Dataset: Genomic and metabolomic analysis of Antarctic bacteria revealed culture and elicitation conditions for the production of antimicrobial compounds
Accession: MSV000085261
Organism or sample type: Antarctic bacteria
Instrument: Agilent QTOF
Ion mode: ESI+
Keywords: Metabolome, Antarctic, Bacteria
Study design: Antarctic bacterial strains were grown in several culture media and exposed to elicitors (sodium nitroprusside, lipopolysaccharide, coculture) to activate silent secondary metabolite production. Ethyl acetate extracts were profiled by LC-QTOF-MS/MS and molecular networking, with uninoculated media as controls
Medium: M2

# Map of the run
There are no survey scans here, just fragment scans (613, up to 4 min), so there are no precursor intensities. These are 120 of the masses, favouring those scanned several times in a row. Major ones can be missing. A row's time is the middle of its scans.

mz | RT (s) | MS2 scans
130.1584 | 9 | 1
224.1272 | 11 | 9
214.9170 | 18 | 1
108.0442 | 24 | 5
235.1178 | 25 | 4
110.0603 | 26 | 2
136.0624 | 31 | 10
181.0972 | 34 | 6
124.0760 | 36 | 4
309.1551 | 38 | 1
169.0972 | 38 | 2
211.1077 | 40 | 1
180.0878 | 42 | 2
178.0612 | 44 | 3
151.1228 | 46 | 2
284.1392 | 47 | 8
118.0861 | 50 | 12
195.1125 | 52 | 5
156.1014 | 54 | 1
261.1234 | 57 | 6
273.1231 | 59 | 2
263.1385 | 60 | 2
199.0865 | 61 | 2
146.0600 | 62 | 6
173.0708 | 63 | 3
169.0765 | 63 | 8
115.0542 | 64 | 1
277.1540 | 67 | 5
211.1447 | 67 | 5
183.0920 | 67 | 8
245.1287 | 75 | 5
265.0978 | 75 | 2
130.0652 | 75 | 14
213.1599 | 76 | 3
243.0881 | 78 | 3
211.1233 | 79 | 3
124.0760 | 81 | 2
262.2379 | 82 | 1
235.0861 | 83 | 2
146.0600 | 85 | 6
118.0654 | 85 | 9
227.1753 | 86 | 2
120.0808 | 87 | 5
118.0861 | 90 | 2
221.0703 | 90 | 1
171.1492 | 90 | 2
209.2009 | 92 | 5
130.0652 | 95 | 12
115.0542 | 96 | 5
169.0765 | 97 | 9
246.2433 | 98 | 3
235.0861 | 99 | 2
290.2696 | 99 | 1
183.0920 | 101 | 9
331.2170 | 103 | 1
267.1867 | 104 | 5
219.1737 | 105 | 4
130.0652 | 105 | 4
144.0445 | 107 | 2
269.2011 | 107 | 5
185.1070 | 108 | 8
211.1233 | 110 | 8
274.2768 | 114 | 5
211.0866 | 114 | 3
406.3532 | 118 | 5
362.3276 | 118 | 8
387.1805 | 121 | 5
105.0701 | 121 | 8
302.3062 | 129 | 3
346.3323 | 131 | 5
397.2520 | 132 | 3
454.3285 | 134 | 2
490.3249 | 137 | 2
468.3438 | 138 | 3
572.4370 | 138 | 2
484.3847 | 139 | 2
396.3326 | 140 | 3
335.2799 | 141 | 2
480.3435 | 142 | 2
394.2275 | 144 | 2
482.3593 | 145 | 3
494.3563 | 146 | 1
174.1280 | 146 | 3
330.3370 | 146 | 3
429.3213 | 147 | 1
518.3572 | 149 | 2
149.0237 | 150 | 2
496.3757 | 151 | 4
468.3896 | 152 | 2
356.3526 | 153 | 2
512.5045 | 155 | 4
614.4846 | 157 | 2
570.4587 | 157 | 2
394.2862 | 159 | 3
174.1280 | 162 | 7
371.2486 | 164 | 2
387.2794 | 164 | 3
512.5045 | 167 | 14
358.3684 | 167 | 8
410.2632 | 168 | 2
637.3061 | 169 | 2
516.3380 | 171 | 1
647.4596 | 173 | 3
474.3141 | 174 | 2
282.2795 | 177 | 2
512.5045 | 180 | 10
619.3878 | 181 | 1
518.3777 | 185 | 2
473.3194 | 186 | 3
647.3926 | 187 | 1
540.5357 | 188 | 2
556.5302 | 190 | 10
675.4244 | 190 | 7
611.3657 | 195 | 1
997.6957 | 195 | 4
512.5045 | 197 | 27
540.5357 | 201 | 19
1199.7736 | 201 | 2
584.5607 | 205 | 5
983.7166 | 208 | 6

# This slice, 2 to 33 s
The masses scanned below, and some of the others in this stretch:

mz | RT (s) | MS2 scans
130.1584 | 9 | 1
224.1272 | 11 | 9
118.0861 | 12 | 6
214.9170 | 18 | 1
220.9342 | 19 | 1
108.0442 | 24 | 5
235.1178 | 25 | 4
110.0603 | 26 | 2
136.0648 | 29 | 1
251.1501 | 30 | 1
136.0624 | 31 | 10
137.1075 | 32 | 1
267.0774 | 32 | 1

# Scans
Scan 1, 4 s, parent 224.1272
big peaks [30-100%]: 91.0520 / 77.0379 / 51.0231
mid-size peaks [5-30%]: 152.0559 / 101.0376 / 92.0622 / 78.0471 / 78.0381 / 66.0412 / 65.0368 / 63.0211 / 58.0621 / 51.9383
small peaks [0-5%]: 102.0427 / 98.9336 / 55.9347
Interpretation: Composition C12H18NO3+; not identified further. This scan alone may not settle the call.
Peak formulas, by exact mass:
101.0376 = C8H5+
77.0379 = C6H5+
65.0368 = C5H5+
63.0211 = C5H3+
51.0231 = C4H3+

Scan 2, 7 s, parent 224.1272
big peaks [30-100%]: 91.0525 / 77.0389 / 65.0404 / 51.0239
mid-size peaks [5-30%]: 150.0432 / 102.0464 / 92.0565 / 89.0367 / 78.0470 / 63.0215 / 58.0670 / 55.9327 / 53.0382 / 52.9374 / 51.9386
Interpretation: Composition C12H18NO3+; not identified further. This scan alone may not settle the call.
Peak formulas, by exact mass:
91.0525 = C7H7+
89.0367 = C7H5+
77.0389 = C6H5+
63.0215 = C5H3+
53.0382 = C4H5+
51.0239 = C4H3+

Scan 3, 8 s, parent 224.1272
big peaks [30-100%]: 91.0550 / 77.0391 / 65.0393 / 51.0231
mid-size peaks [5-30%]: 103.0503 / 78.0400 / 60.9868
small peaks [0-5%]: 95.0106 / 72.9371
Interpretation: Composition C12H18NO3+; not identified further. This scan alone may not settle the call.
Peak formulas, by exact mass:
91.0550 = C7H7+
77.0391 = C6H5+
65.0393 = C5H5+
51.0231 = C4H3+

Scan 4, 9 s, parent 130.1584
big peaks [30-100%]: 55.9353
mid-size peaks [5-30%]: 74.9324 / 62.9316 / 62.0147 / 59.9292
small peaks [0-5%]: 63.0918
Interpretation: Tentative composition C8H20N+. This scan alone may not settle the call. Much of the strong signal is not assigned to this ion.

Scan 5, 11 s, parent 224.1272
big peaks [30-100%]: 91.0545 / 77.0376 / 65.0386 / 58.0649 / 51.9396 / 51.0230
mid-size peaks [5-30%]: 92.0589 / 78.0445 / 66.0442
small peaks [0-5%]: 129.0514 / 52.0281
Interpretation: Composition C12H18NO3+; not identified further. This scan alone may not settle the call.
Peak formulas, by exact mass:
91.0545 = C7H7+
77.0376 = C6H5+
65.0386 = C5H5+
58.0649 = C3H8N+
51.0230 = C4H3+

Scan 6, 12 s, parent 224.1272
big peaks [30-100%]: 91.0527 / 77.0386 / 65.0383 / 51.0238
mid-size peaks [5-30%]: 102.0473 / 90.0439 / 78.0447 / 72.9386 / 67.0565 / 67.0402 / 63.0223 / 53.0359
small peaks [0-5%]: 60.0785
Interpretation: Composition C12H18NO3+; not identified further. This scan alone may not settle the call.
Peak formulas, by exact mass:
91.0527 = C7H7+
77.0386 = C6H5+
65.0383 = C5H5+
63.0223 = C5H3+
51.0238 = C4H3+

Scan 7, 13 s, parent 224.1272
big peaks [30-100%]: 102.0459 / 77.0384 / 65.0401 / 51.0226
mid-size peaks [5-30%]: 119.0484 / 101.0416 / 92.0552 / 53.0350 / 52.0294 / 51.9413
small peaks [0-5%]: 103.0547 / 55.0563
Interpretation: Tentative composition C12H18NO3+.
Peak formulas, by exact mass:
119.0484 = C8H7O+
103.0547 = C8H7+
77.0384 = C6H5+
51.0226 = C4H3+

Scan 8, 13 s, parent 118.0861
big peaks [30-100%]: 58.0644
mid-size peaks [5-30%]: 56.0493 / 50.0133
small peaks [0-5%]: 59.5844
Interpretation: Tentative composition C5H12NO2+.
Peak formulas, by exact mass:
58.0644 = C3H8N+ (loss of C2H4O2)
56.0493 = C3H6N+ (loss of C2H6O2)

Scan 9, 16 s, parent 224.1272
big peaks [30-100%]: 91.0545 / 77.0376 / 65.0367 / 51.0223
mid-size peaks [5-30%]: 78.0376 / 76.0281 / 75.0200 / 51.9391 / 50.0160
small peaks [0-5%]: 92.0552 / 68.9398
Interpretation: Composition C12H18NO3+; not identified further. This scan alone may not settle the call.
Peak formulas, by exact mass:
91.0545 = C7H7+
77.0376 = C6H5+
51.0223 = C4H3+

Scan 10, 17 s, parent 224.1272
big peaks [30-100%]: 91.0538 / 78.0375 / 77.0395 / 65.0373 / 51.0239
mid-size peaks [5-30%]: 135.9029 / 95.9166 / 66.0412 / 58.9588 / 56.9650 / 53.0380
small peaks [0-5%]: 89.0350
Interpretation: Composition C12H18NO3+; not identified further. This scan alone may not settle the call.
Peak formulas, by exact mass:
91.0538 = C7H7+
77.0395 = C6H5+
65.0373 = C5H5+
53.0380 = C4H5+
51.0239 = C4H3+

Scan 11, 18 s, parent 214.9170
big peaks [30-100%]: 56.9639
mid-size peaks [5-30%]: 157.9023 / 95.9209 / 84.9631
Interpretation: Likely inorganic or metal-containing ion.

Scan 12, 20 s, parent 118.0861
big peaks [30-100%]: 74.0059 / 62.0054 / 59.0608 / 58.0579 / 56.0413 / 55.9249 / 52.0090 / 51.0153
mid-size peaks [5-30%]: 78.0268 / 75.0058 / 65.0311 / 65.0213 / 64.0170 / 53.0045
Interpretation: Tentative composition C5H12NO2+. Much of the strong signal is not assigned to this ion.

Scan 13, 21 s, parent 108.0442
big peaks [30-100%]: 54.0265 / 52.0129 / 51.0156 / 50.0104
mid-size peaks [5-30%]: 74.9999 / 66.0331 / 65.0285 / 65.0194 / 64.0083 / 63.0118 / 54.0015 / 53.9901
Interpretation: Composition C6H6NO+; not identified further. This scan alone may not settle the call. Much of the strong signal is not assigned to this ion.

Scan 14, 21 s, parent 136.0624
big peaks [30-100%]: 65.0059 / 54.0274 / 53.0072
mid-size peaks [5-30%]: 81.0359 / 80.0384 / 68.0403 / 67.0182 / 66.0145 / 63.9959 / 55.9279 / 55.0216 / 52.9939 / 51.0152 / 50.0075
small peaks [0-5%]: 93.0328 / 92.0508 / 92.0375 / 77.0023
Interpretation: Tentative composition C5H6N5+. This scan alone may not settle the call. Much of the strong signal is not assigned to this ion.

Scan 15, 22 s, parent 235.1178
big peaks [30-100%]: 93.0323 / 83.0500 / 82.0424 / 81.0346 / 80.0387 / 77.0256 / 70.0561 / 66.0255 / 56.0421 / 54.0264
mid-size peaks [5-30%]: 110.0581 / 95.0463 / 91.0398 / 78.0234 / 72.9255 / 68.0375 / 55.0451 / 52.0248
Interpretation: Composition C11H15N4O2+; not identified further. This scan alone may not settle the call. Much of the strong signal is not assigned to this ion.

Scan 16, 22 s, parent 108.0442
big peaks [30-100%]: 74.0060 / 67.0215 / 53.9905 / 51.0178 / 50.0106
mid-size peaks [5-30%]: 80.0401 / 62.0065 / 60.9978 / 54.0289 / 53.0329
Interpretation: Composition C6H6NO+; not identified further. This scan alone may not settle the call. Much of the strong signal is not assigned to this ion.

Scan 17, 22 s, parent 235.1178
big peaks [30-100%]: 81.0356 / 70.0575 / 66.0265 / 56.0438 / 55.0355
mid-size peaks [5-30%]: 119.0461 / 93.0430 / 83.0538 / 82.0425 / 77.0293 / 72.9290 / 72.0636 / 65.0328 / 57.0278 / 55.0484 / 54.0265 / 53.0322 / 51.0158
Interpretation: Composition C11H15N4O2+; not identified further. This scan alone may not settle the call. Much of the strong signal is not assigned to this ion.

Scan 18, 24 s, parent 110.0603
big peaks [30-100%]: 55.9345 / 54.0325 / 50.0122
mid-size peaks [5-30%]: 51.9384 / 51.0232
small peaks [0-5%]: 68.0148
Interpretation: Composition C6H8NO+; not identified further. This scan alone may not settle the call. Much of the strong signal is not assigned to this ion.

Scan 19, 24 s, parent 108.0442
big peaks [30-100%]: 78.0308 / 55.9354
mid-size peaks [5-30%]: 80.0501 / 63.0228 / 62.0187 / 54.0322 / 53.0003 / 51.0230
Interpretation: Ion C6H6NO+, likely [M+H]+ of C6H5NO; structure open.

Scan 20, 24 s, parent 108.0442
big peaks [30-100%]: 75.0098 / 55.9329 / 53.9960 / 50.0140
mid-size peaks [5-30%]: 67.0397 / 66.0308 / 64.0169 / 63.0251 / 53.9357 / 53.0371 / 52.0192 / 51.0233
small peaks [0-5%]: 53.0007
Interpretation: Ion C6H6NO+, likely [M+H]+ of C6H5NO; structure open. This scan alone may not settle the call.
Peak formulas, by exact mass:
64.0169 = C4H2N+ (loss of C2H4O)
53.9960 = C2NO+ (loss of C4H6)
53.0371 = C4H5+ (loss of C2HNO)
51.0233 = C4H3+ (loss of C2H3NO)
Possible structures for C6H5NO [M+H]+ (probability):
5-methylidenepyridin-2-one, C=C1C=CC(=O)N=C1, p=0.08
3-methylidenepyridin-2-one, C=C1C=CC=NC1=O, p=0.04
1,4-benzoquinone imine, N=C1C=CC(=O)C=C1, p=0.03
not listed, p=0.85

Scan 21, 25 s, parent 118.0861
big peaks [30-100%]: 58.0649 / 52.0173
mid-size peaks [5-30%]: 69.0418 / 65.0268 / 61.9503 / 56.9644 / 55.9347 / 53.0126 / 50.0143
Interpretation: Tentative composition C5H12NO2+.
Peak formulas, by exact mass:
58.0649 = C3H8N+ (loss of C2H4O2)
52.0173 = C3H2N+

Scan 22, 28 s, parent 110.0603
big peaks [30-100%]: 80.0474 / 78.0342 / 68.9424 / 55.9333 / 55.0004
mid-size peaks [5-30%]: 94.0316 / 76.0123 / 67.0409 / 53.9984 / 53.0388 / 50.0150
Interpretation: Composition C6H8NO+; not identified further. This scan alone may not settle the call. Much of the strong signal is not assigned to this ion.

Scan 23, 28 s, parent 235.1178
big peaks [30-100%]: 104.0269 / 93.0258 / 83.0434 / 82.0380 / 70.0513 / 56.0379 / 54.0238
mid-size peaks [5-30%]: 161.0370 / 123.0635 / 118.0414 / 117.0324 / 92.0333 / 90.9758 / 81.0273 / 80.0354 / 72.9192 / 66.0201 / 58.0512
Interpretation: Composition C11H15N4O2+; not identified further. This scan alone may not settle the call. Much of the strong signal is not assigned to this ion.

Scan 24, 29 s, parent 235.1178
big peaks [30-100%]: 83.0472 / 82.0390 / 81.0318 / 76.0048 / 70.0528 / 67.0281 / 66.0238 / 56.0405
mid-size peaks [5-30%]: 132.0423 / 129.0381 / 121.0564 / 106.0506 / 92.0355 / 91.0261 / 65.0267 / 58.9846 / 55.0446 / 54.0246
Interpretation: Composition C11H15N4O2+; not identified further. This scan alone may not settle the call.
Peak formulas, by exact mass:
82.0390 = C3H4N3+
67.0281 = C3H3N2+

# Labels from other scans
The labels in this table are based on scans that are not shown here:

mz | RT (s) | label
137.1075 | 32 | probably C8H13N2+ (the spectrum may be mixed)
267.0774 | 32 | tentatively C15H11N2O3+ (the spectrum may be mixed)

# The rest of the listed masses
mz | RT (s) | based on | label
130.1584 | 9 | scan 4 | tentatively C8H20N+ (the spectrum may be mixed)
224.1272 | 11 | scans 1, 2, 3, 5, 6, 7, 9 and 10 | probably C12H18NO3+
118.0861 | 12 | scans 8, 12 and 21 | tentatively C5H12NO2+
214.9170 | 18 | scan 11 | probably an inorganic or metal-containing ion
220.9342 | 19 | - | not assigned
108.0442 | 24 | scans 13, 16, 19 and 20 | probably C6H5NO [M+H]+
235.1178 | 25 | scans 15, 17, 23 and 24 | probably C11H15N4O2+ (the spectrum may be mixed)
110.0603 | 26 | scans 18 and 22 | probably C6H8NO+ (the spectrum may be mixed)
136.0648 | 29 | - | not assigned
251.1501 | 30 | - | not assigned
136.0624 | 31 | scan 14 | tentatively C5H6N5+ (the spectrum may be mixed)